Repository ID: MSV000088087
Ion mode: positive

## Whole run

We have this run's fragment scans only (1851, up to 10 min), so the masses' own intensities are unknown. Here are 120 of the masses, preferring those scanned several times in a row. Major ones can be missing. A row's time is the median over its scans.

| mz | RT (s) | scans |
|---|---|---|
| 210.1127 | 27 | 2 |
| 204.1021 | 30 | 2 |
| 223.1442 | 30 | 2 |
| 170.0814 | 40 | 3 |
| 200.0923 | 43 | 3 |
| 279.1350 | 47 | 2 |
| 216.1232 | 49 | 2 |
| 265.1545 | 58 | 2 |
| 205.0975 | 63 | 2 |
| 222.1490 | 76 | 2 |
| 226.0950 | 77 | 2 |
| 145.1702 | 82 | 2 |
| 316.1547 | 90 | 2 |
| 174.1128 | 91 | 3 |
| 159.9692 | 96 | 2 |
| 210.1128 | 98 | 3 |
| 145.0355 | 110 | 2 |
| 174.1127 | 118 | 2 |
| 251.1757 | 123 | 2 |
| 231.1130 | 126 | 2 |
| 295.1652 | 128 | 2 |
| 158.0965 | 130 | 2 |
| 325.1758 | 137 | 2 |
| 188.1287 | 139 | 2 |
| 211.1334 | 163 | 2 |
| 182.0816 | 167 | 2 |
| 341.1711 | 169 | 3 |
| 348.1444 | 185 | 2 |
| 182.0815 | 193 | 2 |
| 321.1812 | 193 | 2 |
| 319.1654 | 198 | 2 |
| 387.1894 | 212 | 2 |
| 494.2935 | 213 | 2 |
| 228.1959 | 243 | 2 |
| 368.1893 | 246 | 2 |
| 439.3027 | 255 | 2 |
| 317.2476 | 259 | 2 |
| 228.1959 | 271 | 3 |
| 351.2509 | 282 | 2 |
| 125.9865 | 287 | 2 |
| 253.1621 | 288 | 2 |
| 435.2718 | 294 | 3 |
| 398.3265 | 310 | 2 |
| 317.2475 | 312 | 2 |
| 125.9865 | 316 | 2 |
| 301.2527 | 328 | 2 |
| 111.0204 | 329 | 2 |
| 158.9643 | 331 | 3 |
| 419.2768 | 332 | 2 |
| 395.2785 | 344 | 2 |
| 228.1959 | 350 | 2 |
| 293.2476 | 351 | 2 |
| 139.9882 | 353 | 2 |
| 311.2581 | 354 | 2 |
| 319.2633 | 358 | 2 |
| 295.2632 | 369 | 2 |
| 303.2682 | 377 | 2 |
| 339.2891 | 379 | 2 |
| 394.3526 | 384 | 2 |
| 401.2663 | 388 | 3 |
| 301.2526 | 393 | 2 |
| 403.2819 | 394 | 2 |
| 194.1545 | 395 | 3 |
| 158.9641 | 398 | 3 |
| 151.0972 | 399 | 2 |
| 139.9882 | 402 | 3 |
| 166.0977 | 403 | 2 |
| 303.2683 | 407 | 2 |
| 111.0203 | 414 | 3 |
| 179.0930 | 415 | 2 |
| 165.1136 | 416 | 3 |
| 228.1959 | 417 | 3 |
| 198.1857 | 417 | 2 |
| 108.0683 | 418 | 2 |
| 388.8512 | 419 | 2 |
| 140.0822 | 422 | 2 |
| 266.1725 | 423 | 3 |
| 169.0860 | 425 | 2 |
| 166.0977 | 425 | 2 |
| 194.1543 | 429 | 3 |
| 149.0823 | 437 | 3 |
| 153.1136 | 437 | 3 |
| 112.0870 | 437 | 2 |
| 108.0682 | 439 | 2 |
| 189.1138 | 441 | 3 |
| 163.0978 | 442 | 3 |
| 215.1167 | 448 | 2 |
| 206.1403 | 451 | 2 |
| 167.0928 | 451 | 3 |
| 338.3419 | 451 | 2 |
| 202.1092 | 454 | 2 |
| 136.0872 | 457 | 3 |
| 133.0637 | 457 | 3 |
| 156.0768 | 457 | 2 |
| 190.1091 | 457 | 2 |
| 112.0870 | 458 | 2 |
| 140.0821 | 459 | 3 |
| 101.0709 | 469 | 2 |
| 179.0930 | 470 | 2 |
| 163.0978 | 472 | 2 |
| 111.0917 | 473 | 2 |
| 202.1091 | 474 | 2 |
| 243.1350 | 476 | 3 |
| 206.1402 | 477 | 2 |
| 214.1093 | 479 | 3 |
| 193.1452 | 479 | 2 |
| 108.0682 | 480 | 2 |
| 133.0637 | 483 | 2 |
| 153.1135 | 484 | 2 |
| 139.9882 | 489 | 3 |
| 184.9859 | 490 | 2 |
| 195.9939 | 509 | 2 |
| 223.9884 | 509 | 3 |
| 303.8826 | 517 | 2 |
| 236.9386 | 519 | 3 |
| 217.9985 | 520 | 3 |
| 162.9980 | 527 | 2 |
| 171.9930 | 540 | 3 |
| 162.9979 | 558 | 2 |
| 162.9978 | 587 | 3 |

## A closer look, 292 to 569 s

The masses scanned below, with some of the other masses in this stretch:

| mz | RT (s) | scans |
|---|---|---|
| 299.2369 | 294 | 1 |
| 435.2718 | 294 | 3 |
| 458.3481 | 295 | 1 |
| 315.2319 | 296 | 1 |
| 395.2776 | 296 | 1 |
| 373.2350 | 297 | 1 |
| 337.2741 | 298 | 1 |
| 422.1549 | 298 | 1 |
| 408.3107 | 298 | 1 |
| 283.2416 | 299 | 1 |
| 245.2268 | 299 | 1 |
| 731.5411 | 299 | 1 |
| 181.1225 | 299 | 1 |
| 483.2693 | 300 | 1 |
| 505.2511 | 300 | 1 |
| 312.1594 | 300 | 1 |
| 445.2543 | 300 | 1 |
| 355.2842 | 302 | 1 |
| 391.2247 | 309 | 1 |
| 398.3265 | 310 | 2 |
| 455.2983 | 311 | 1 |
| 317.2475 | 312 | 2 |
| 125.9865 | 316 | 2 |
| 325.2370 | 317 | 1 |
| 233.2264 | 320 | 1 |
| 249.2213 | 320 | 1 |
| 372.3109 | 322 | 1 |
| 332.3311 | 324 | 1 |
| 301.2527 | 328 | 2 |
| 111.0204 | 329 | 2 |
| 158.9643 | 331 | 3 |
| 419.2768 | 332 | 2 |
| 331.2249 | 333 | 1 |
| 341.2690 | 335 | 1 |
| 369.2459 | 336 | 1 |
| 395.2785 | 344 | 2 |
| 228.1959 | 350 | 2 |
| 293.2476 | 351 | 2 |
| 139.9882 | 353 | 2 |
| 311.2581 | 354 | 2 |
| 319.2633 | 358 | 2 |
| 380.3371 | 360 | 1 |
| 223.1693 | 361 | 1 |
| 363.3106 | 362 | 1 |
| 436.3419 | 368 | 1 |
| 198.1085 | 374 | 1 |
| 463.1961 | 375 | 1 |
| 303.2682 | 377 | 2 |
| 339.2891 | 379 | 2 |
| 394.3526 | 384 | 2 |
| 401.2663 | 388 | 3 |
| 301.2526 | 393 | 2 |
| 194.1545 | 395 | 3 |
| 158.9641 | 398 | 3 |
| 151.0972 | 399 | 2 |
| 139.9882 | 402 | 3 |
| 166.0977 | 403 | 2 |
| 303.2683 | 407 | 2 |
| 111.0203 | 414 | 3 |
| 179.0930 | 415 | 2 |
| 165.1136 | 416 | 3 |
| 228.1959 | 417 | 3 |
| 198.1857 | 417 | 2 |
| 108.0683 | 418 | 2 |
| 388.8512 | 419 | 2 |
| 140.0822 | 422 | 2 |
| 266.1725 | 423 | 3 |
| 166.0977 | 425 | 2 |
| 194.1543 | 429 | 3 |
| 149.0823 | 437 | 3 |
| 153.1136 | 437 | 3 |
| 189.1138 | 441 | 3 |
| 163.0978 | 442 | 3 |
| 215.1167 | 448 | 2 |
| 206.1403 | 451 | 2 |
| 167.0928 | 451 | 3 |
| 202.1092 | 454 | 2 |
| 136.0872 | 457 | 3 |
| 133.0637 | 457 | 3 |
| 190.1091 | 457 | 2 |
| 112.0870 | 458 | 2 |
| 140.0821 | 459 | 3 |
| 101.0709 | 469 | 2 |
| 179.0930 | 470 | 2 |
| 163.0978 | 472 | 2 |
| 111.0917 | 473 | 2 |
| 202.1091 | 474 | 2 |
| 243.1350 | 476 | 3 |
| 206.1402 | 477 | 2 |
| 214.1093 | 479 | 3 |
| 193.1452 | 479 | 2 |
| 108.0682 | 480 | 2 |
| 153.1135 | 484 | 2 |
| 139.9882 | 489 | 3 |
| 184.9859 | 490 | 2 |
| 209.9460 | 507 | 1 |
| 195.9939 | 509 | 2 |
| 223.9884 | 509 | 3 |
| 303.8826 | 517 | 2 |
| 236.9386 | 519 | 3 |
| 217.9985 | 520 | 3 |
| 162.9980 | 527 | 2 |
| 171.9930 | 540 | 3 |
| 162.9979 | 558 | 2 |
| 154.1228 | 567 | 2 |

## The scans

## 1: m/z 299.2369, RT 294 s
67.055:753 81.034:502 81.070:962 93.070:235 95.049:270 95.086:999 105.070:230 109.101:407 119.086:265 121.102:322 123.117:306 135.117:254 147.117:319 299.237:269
The ion is C21H31O+. Confidence 0.99.
Fragment ions: m/z 67.055 C5H7+; m/z 81.034 C5H5O+; m/z 81.070 C6H9+; m/z 93.070 C7H9+; m/z 95.049 C6H7O+; m/z 95.086 C7H11+; m/z 105.070 C8H9+ (C13H22O lost); m/z 109.101 C8H13+ (C13H18O lost); m/z 119.086 C9H11+ (C12H20O lost); m/z 121.102 C9H13+ (C12H18O lost); m/z 123.117 C9H15+ (C12H16O lost); m/z 135.117 C10H15+ (C11H16O lost); m/z 147.117 C11H15+ (C10H16O lost); m/z 299.237 precursor

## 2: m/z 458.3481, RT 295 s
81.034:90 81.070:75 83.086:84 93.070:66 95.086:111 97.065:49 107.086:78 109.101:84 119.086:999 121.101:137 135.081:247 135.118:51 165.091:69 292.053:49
Best ion formula, uncertain: C25H48NO6+. This spectrum alone may not be enough to confirm it. Confidence 0.75.
Ranked candidates for C25H44O6 [M+NH4]+: CCCCCCC(C)(C)c1ccc(OCCOCCOCCOCCOCCO)cc1: 13%; CCCCCCCCCc1ccc(OCCOCCOCCOCCOCCO)cc1: 11%; something else: 76%
Fragment ions: m/z 81.034 C5H5O+; m/z 81.070 C6H9+; m/z 83.086 C6H11+; m/z 93.070 C7H9+; m/z 95.086 C7H11+; m/z 97.065 C6H9O+; m/z 107.086 C8H11+; m/z 109.101 C8H13+; m/z 119.086 C9H11+; m/z 121.101 C9H13+; m/z 135.081 C9H11O+; m/z 135.118 C10H15+; m/z 165.091 C10H13O2+

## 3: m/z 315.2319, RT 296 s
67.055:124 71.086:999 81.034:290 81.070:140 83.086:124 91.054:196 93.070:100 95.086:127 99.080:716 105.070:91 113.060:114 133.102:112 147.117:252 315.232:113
The ion is C21H31O2+. Confidence 0.98.
Fragment ions: m/z 67.055 C5H7+; m/z 71.086 C5H11+; m/z 81.034 C5H5O+; m/z 81.070 C6H9+; m/z 83.086 C6H11+; m/z 91.054 C7H7+; m/z 93.070 C7H9+; m/z 95.086 C7H11+; m/z 99.080 C6H11O+; m/z 105.070 C8H9+; m/z 113.060 C6H9O2+; m/z 133.102 C10H13+ (C11H18O2 lost); m/z 147.117 C11H15+ (C10H16O2 lost); m/z 315.232 precursor

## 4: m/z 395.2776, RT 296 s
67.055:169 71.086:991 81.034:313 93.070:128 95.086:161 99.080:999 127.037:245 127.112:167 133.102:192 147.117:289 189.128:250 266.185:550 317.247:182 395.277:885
By mass alone: 147.117 C11H15+, 133.102 C10H13+, 127.112 C8H15O+, 99.080 C6H11O+, 95.086 C7H11+, 93.070 C7H9+, 81.034 C5H5O+, 71.086 C5H11+, 67.055 C5H7+.

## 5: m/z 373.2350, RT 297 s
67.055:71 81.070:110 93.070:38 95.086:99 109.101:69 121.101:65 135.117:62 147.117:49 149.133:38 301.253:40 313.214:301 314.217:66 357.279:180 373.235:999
C21H34NaO4+; most likely C21H34O4 as [M+Na]+. No structure assigned. Confidence 0.95.
Fragment ions: m/z 67.055 C5H7+; m/z 81.070 C6H9+; m/z 93.070 C7H9+; m/z 95.086 C7H11+; m/z 109.101 C8H13+; m/z 121.101 C9H13+; m/z 135.117 C10H15+; m/z 147.117 C11H15+; m/z 149.133 C11H17+; m/z 313.214 C19H30NaO2+ (C2H4O2 lost); m/z 373.235 precursor

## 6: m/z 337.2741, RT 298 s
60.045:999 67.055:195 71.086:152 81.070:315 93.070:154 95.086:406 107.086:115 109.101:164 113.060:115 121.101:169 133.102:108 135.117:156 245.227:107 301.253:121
C21H37O3+; most likely C21H36O3 as [M+H]+. No structure assigned. Confidence 0.76.
Ranked candidates for C21H36O3 [M+H]+: Pregnanetriol, CC(O)C1(O)CCC2C3CCC4CC(O)CCC4(C)C3CCC21C: 11%; something else: 89%
Fragment ions: m/z 67.055 C5H7+; m/z 71.086 C5H11+; m/z 81.070 C6H9+; m/z 93.070 C7H9+; m/z 95.086 C7H11+; m/z 107.086 C8H11+; m/z 109.101 C8H13+; m/z 113.060 C6H9O2+; m/z 121.101 C9H13+; m/z 133.102 C10H13+; m/z 135.117 C10H15+; m/z 245.227 C18H29+ (C3H8O3 lost); m/z 301.253 C21H33O+ (2 H2O lost)

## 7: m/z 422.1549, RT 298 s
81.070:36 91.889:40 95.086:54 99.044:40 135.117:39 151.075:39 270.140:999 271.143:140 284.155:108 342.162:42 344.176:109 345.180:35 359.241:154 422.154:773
Best ion formula, uncertain: C20H25FN3O4S+. Confidence 0.58. Class: Organonitrogen compounds.
Ranked candidates for C20H24FN3O4S [M+H]+: CC(C)c1nc(N(C)S(C)(=O)=O)nc(-c2ccc(F)cc2)c1C=CC1OCCO1: 15%; CCOC(=O)C=Cc1c(-c2ccc(F)cc2)nc(N(C)S(C)(=O)=O)nc1C(C)C: 7%; something else: 78%
Fragment ions: m/z 95.086 C7H11+; m/z 99.044 C5H7O2+; m/z 270.140 C16H17FN3+ (C4H8O4S lost); m/z 284.155 C17H19FN3+ (C3H6O4S lost); m/z 342.162 C19H21FN3O2+ (CH4O2S lost); m/z 344.176 C19H23FN3O2+ (CH2O2S lost); m/z 422.154 precursor

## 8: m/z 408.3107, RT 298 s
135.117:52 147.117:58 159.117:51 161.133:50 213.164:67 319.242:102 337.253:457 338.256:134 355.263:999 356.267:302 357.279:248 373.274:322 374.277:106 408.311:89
Tentatively 7alpha-hydroxy-3-oxo-5beta-cholan-24-oate, CC(CCC(=O)O)C1CCC2C3C(O)CC4CC(=O)CCC4(C)C3CCC12C or a related isomer (C24H38O4, [M+NH4]+). Confidence 0.69. Class: Steroids and steroid derivatives.
Ranked candidates for C24H38O4 [M+NH4]+: 7alpha-hydroxy-3-oxo-5beta-cholan-24-oate, CC(CCC(=O)O)C1CCC2C3C(O)CC4CC(=O)CCC4(C)C3CCC12C: 42%; 12alpha-hydroxy-3-oxo-5beta-cholan-24-oate, CC(CCC(=O)O)C1CCC2C3CCC4CC(=O)CCC4(C)C3CC(O)C12C: 24%; 3beta-Hydroxy-11-oxo-5beta-cholan-24-oic Acid, CC(CCC(=O)O)C1CCC2C3CCC4CC(O)CCC4(C)C3C(=O)CC12C: 6%; CC(CCC(=O)O)C1CCC2C3CC(=O)C4CC(O)CCC4(C)C3CCC12C: 5%; something else: 23%
Fragment ions: m/z 135.117 C10H15+; m/z 147.117 C11H15+; m/z 159.117 C12H15+; m/z 161.133 C12H17+; m/z 213.164 C16H21+; m/z 319.242 C24H31+; m/z 337.253 C24H33O+; m/z 355.263 C24H35O2+ (2 H2O + NH3 lost); m/z 373.274 C24H37O3+ (H2O + NH3 lost); m/z 408.311 precursor

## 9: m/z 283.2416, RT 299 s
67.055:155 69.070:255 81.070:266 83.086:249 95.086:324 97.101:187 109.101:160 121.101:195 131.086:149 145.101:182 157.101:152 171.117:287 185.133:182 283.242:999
The ion is C21H31+. Confidence 0.99.
Fragment ions: m/z 67.055 C5H7+; m/z 69.070 C5H9+; m/z 81.070 C6H9+; m/z 83.086 C6H11+; m/z 95.086 C7H11+ (C14H20 lost); m/z 97.101 C7H13+ (C14H18 lost); m/z 109.101 C8H13+ (C13H18 lost); m/z 121.101 C9H13+ (C12H18 lost); m/z 131.086 C10H11+ (C11H20 lost); m/z 145.101 C11H13+ (C10H18 lost); m/z 157.101 C12H13+ (C9H18 lost); m/z 171.117 C13H15+ (C8H16 lost); m/z 185.133 C14H17+ (C7H14 lost); m/z 283.242 precursor

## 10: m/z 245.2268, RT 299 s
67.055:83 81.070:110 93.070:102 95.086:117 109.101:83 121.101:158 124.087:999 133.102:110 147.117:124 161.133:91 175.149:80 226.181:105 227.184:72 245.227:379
The ion is C18H29+. Some main peaks are unassigned, so the spectrum may be mixed.

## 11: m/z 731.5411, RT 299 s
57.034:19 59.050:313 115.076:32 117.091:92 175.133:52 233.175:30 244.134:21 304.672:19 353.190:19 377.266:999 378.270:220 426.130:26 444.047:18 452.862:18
By mass alone: 117.091 C6H13O2+, 59.050 C3H7O+.

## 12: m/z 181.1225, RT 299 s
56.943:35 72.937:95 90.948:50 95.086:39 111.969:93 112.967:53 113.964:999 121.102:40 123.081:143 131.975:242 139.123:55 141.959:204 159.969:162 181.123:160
Best ion formula, uncertain: C11H17O2+. This spectrum alone may not be enough to confirm it. Some main peaks are unassigned, so the spectrum may be mixed.

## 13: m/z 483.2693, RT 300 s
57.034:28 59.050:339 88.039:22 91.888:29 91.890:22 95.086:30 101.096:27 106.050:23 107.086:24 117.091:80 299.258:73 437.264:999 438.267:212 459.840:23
Tentative formulas, best first: C24H39N2O8+ 0.59. The first would be C24H38N2O8 as [M+H]+. If C24H39N2O8+: fragments: 437.264 C23H37N2O6+, 299.258 C18H35O3+, 117.091 C6H13O2+, 59.050 C3H7O+. Neutral losses: CH2O2 to 437.264.

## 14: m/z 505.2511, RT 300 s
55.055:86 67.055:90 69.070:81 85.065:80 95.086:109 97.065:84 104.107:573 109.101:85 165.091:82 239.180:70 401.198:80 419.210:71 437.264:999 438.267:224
By mass alone: 165.091 C10H13O2+, 109.101 C8H13+, 104.107 C5H14NO+, 97.065 C6H9O+, 95.086 C7H11+, 85.065 C5H9O+, 69.070 C5H9+, 67.055 C5H7+, 55.055 C4H7+. Possible markers: 104.107 (choline).

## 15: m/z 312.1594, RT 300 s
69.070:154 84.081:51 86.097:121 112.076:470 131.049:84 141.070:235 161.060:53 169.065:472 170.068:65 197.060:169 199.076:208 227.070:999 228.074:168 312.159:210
Likely Piperettine, O=C(C=CC=CC=Cc1ccc2c(c1)OCO2)N1CCCCC1 (C19H21NO3, [M+H]+). Confidence 0.71. Class: Benzodioxoles.
Ranked candidates for C19H21NO3 [M+H]+: Piperettine, O=C(C=CC=CC=Cc1ccc2c(c1)OCO2)N1CCCCC1: 71%; something else: 29%
Fragment ions: m/z 69.070 C5H9+; m/z 84.081 C5H10N+ tetrahydropyridinium (piperidine type); m/z 86.097 C5H12N+ (*N1CCCCC1); m/z 112.076 C6H10NO+ (*C(=O)N1CCCCC1); m/z 131.049 C9H7O+ (C10H15NO2 lost); m/z 141.070 C11H9+ (C8H13NO3 lost); m/z 161.060 C10H9O2+ (C9H13NO lost); m/z 169.065 C12H9O+ (C7H13NO2 lost); m/z 197.060 C13H9O2+ (C6H13NO lost); m/z 199.076 C13H11O2+ (*C=CC=CC=Cc1ccc2c(c1)OCO2); m/z 227.070 C14H11O3+ (*C(=O)C=CC=CC=Cc1ccc2c(c1)OCO2); m/z 312.159 precursor

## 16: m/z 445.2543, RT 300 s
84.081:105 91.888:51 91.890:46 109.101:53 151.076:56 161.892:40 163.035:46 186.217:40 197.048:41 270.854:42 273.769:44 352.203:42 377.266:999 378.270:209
Tentative formulas, best first: C21H37N2O8+ 0.12. By mass alone: 151.076 C9H11O2+, 109.101 C8H13+, 84.081 C5H10N+.

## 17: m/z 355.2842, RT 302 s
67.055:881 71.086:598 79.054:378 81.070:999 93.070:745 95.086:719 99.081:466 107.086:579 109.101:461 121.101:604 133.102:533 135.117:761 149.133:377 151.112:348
Level 3: related to FA 20:3;O2, with +CH4 (+16.0313 Da). That gives C21H38O4 ([M+H]+). The formula is firmer than the structure.
Fragment ions: m/z 67.055 C5H7+; m/z 71.086 C5H11+; m/z 79.054 C6H7+; m/z 81.070 C6H9+; m/z 93.070 C7H9+; m/z 95.086 C7H11+; m/z 107.086 C8H11+; m/z 109.101 C8H13+; m/z 121.101 C9H13+; m/z 133.102 C10H13+; m/z 135.117 C10H15+; m/z 149.133 C11H17+; m/z 151.112 C10H15O+

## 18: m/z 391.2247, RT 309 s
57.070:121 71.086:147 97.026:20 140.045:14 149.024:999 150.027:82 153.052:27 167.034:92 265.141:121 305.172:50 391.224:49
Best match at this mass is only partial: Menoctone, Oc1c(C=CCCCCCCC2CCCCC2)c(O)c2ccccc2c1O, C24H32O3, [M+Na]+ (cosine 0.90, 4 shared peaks). By mass alone: 71.086 C5H11+, 57.070 C4H9+.

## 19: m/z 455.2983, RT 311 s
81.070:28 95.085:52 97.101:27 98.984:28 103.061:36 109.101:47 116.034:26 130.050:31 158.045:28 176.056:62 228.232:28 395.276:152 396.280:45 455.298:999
Best ion formula, uncertain: C23H44NaO7+.

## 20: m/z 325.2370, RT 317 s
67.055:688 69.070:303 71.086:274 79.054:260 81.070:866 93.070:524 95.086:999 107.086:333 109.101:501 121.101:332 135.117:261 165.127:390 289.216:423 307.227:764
C19H33O4+; most likely C19H32O4 as [M+H]+. No structure assigned. Confidence 0.73.
Fragment ions: m/z 67.055 C5H7+; m/z 69.070 C5H9+; m/z 71.086 C5H11+; m/z 79.054 C6H7+; m/z 81.070 C6H9+; m/z 93.070 C7H9+; m/z 95.086 C7H11+; m/z 107.086 C8H11+; m/z 109.101 C8H13+; m/z 121.101 C9H13+; m/z 135.117 C10H15+ (C9H18O4 lost); m/z 165.127 C11H17O+ (C8H16O3 lost); m/z 289.216 C19H29O2+ (2 H2O lost); m/z 307.227 C19H31O3+ (H2O lost)

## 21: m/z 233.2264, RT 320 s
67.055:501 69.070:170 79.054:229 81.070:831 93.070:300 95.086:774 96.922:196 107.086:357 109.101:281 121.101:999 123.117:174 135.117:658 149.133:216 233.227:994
The ion is C17H29+. Confidence 1.00.
Fragment ions: m/z 67.055 C5H7+ (C12H22 lost); m/z 69.070 C5H9+ (C12H20 lost); m/z 79.054 C6H7+ (C11H22 lost); m/z 81.070 C6H9+ (C11H20 lost); m/z 93.070 C7H9+ (C10H20 lost); m/z 95.086 C7H11+ (C10H18 lost); m/z 107.086 C8H11+ (C9H18 lost); m/z 109.101 C8H13+ (C9H16 lost); m/z 121.101 C9H13+ (C8H16 lost); m/z 123.117 C9H15+ (C8H14 lost); m/z 135.117 C10H15+ (C7H14 lost); m/z 149.133 C11H17+ (C6H12 lost); m/z 233.227 precursor

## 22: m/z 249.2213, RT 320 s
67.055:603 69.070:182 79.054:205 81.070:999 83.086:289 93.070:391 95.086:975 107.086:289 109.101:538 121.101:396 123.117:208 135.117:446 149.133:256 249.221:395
The ion is C17H29O+. Confidence 1.00.
Fragment ions: m/z 67.055 C5H7+ (C12H22O lost); m/z 69.070 C5H9+ (C12H20O lost); m/z 79.054 C6H7+ (C11H22O lost); m/z 81.070 C6H9+ (C11H20O lost); m/z 83.086 C6H11+ (C11H18O lost); m/z 93.070 C7H9+ (C10H20O lost); m/z 95.086 C7H11+ (C10H18O lost); m/z 107.086 C8H11+ (C9H18O lost); m/z 109.101 C8H13+ (C9H16O lost); m/z 121.101 C9H13+ (C8H16O lost); m/z 123.117 C9H15+ (C8H14O lost); m/z 135.117 C10H15+ (C7H14O lost); m/z 149.133 C11H17+ (C6H12O lost); m/z 249.221 precursor

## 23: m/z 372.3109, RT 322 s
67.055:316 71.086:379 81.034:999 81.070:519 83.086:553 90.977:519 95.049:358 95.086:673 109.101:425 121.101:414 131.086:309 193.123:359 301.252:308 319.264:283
The ion is C21H42NO4+. Confidence 0.99.
Fragment ions: m/z 67.055 C5H7+; m/z 71.086 C5H11+; m/z 81.034 C5H5O+; m/z 81.070 C6H9+; m/z 83.086 C6H11+; m/z 95.049 C6H7O+; m/z 95.086 C7H11+; m/z 109.101 C8H13+; m/z 121.101 C9H13+; m/z 131.086 C10H11+; m/z 193.123 C12H17O2+; m/z 301.252 C21H33O+; m/z 319.264 C21H35O2+ (2 H2O + NH3 lost)

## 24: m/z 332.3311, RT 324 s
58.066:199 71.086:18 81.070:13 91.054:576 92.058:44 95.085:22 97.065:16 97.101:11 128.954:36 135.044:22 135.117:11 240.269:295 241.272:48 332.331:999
[M]+ of C23H42N: Benzyl-dimethyl-tetradecylammonium, CCCCCCCCCCCCCC[N+](C)(C)Cc1ccccc1, or an isomer much like it. Confidence 0.95.
Fragment ions: m/z 58.066 C3H8N+; m/z 91.054 C7H7+; m/z 240.269 C16H34N+ (C7H8 lost); m/z 332.331 precursor

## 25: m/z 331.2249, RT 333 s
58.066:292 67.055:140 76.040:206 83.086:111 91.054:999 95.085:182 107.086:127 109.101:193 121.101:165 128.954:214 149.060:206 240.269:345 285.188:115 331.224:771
Best ion formula, uncertain: C19H32NaO3+. Another ion of the same compound would help confirm this. Confidence 0.89.
Fragment ions: m/z 67.055 C5H7+; m/z 83.086 C6H11+; m/z 91.054 C7H7+; m/z 95.085 C7H11+; m/z 107.086 C8H11+; m/z 109.101 C8H13+; m/z 121.101 C9H13+; m/z 149.060 C9H9O2+; m/z 331.224 precursor

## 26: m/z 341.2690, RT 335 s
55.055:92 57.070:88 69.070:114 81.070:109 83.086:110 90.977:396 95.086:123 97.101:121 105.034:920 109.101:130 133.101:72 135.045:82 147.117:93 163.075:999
Best ion formula, uncertain: C20H37O4+. Another ion of the same compound would help confirm this. Confidence 0.69.
Fragment ions: m/z 55.055 C4H7+; m/z 57.070 C4H9+; m/z 69.070 C5H9+; m/z 81.070 C6H9+; m/z 83.086 C6H11+; m/z 95.086 C7H11+; m/z 97.101 C7H13+; m/z 105.034 C7H5O+; m/z 109.101 C8H13+; m/z 133.101 C10H13+; m/z 135.045 C8H7O2+; m/z 147.117 C11H15+; m/z 163.075 C10H11O2+

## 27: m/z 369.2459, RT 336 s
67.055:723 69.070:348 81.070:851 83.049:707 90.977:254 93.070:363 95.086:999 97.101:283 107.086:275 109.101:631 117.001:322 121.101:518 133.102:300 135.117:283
Tentative formulas, best first: C21H37O3S+ 0.72. If C21H37O3S+: fragment formulas: 135.117 C10H15+, 133.102 C10H13+, 121.101 C9H13+, 117.001 C4H5O2S+, 109.101 C8H13+, 107.086 C8H11+, 97.101 C7H13+, 95.086 C7H11+, 93.070 C7H9+, 83.049 C5H7O+, 81.070 C6H9+, 69.070 C5H9+, 67.055 C5H7+.

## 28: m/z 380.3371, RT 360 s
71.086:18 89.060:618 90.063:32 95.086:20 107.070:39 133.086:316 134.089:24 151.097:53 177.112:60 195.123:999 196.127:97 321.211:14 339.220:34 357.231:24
Tentatively 3,6,9,12-Tetraoxatetracosan-1-ol, CCCCCCCCCCCCOCCOCCOCCOCCO or a related isomer (C20H42O5, [M+NH4]+). Confidence 0.69. Class: Organooxygen compounds.
Fragment ions: m/z 151.097 C6H15O4+; m/z 195.123 C8H19O5+ (C12H27N lost)

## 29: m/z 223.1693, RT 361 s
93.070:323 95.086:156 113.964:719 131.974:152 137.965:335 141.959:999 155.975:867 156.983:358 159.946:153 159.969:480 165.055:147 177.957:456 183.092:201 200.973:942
Best ion formula, uncertain: C14H23O2+. Some main peaks are unassigned, so the spectrum may be mixed.

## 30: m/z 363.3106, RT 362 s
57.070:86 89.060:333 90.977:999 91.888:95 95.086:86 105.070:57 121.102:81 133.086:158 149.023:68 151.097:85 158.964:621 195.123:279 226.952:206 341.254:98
Elutes with scan 28, and the two masses fit one molecule, C20H42O5, as [M+NH4]+ there and [M+H]+ here. So this ion is probably C20H43O5+.

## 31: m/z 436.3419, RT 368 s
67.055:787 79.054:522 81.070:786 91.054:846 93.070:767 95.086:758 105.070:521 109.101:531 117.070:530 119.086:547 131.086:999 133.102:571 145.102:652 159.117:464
Tentatively the lipid MG 23:5 (C26H42O4, [M+NH4]+). Confidence 0.64.
Fragment ions: m/z 67.055 C5H7+; m/z 79.054 C6H7+; m/z 81.070 C6H9+; m/z 91.054 C7H7+; m/z 93.070 C7H9+; m/z 95.086 C7H11+; m/z 105.070 C8H9+; m/z 109.101 C8H13+; m/z 117.070 C9H9+; m/z 119.086 C9H11+; m/z 131.086 C10H11+; m/z 133.102 C10H13+; m/z 145.102 C11H13+; m/z 159.117 C12H15+

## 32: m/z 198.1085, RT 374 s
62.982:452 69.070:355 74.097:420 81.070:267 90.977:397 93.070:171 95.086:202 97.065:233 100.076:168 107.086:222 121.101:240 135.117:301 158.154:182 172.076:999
By mass alone: 135.117 C10H15+, 121.101 C9H13+, 100.076 C5H10NO+, 74.097 C4H12N+, 69.070 C5H9+.

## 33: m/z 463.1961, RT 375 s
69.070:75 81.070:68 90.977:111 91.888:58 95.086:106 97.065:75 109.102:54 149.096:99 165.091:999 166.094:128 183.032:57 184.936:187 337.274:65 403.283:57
By mass alone: 149.096 C10H13O+, 109.102 C8H13+, 97.065 C6H9O+, 95.086 C7H11+, 81.070 C6H9+, 69.070 C5H9+.

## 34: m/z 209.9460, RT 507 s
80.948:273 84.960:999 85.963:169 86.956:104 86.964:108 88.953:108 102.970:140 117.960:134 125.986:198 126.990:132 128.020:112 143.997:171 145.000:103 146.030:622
Unassigned.

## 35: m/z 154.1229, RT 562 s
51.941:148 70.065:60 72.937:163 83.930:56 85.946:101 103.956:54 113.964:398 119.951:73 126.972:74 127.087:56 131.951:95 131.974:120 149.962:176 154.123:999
Reads as inorganic or metal-containing ion. Confidence 0.80.

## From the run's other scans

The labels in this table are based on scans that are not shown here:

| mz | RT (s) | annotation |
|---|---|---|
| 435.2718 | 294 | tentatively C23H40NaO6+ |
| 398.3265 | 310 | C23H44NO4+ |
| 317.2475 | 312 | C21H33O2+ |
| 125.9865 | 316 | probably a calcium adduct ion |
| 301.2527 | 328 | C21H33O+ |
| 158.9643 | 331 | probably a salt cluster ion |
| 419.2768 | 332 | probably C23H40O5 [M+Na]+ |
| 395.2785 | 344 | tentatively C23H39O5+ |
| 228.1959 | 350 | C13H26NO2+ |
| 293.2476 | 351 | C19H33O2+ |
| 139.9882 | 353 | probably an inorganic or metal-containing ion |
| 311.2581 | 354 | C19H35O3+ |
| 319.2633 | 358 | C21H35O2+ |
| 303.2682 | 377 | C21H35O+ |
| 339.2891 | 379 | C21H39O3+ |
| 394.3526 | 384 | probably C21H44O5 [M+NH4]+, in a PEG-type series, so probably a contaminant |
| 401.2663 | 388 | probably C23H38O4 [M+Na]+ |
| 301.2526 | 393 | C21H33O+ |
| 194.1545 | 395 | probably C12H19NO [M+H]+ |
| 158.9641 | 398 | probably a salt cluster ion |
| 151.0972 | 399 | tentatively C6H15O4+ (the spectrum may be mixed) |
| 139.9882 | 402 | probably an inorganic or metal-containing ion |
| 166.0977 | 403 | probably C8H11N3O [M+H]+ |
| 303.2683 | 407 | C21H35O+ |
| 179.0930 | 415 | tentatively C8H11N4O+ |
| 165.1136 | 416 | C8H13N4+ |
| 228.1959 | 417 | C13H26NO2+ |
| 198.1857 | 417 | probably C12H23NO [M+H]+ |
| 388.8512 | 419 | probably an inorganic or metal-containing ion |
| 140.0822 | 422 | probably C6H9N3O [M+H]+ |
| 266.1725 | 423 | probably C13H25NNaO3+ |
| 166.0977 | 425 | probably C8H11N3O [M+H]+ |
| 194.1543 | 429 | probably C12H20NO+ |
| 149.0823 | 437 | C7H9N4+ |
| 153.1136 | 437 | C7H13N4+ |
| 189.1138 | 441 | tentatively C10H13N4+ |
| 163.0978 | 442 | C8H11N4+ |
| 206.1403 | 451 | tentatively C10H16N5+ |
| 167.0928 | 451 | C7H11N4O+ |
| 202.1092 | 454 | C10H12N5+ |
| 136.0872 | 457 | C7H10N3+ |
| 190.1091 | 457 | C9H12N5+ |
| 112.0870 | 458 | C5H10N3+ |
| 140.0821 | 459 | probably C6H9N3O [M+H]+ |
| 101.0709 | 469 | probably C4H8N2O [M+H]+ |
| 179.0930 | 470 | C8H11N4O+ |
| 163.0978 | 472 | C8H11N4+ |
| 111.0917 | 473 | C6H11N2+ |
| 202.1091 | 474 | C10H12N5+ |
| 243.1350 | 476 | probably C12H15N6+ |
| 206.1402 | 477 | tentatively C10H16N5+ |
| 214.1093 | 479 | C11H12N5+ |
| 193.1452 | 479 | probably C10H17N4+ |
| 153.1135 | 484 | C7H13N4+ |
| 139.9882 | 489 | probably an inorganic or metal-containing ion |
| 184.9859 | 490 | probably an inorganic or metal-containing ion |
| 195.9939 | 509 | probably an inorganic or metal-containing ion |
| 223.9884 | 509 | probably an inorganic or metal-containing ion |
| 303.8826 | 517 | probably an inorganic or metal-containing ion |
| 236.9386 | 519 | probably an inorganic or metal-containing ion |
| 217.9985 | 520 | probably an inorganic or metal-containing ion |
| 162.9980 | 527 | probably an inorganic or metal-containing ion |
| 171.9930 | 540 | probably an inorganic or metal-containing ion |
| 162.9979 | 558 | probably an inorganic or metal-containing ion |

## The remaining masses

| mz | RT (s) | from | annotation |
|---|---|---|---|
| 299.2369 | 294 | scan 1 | C21H31O+ |
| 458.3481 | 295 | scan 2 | tentatively C25H48NO6+ |
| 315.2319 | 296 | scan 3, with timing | probably [M+H-2H2O]+ of the molecule that gives 373.2350 (C21H34O4) |
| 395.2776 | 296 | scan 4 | unassigned |
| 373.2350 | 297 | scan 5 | probably C21H34O4 [M+Na]+ |
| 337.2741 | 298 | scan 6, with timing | probably [M+H-H2O]+ of the molecule that gives 355.2842 (C21H38O4) |
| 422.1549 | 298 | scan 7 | tentatively C20H25FN3O4S+ |
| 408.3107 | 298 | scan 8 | tentatively 7alpha-hydroxy-3-oxo-5beta-cholan-24-oate or an isomer, C24H38O4 [M+NH4]+ |
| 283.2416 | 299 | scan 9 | C21H31+ |
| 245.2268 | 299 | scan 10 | probably C18H29+ (the spectrum may be mixed) |
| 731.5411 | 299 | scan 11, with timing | probably [2M+Na]+ of the molecule that gives 355.2842 (C21H38O4) |
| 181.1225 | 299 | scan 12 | tentatively C11H17O2+ (the spectrum may be mixed) |
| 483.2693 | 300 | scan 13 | unassigned |
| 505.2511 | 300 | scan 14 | unassigned |
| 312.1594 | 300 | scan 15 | likely Piperettine, C19H21NO3 [M+H]+ |
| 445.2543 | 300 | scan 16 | unassigned |
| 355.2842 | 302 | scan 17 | probably C21H38O4 [M+H]+ |
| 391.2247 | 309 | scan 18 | unassigned |
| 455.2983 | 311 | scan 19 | tentatively C23H44NaO7+ |
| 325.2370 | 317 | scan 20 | probably C19H32O4 [M+H]+ |
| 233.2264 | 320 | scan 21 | C17H29+ |
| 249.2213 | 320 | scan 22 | C17H29O+ |
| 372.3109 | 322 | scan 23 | C21H42NO4+ |
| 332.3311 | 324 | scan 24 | Benzyl-dimethyl-tetradecylammonium or an isomer, C23H42N [M]+, usually a lab contaminant |
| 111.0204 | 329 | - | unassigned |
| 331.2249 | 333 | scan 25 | tentatively C19H32NaO3+ |
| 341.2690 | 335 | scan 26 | tentatively C20H37O4+ |
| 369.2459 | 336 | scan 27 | unassigned |
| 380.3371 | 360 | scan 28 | tentatively 3,6,9,12-Tetraoxatetracosan-1-ol or an isomer, C20H42O5 [M+NH4]+, usually a lab contaminant |
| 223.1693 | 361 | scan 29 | tentatively C14H23O2+ (the spectrum may be mixed) |
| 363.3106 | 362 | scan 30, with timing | probably [M+H]+ of the molecule that gives 380.3371 (tentatively 3,6,9,12-Tetraoxatetracosan-1-ol or an isomer), usually a lab contaminant |
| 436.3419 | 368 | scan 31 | tentatively MG 23:5, C26H42O4 [M+NH4]+ |
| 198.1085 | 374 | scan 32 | unassigned |
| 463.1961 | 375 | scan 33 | unassigned |
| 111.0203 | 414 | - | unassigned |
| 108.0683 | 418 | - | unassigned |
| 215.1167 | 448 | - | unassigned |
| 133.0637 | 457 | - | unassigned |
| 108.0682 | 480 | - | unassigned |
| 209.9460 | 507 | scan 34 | unassigned |
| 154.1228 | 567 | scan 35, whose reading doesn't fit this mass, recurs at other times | unassigned (perhaps background, or a peak's tail) |

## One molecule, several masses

- At 297 s, 2 masses probably come from one molecule, C21H34O4: 373.2350 [M+Na]+ and 315.2319 [M+H-2H2O]+.
- At 302 s, 3 masses probably come from one molecule, C21H38O4: 355.2842 [M+H]+, 337.2741 [M+H-H2O]+ and 731.5411 [2M+Na]+.
- At 360 s, 2 masses probably come from one molecule, tentatively 3,6,9,12-Tetraoxatetracosan-1-ol or an isomer (C20H42O5), usually a lab contaminant: 380.3371 [M+NH4]+ and 363.3106 [M+H]+.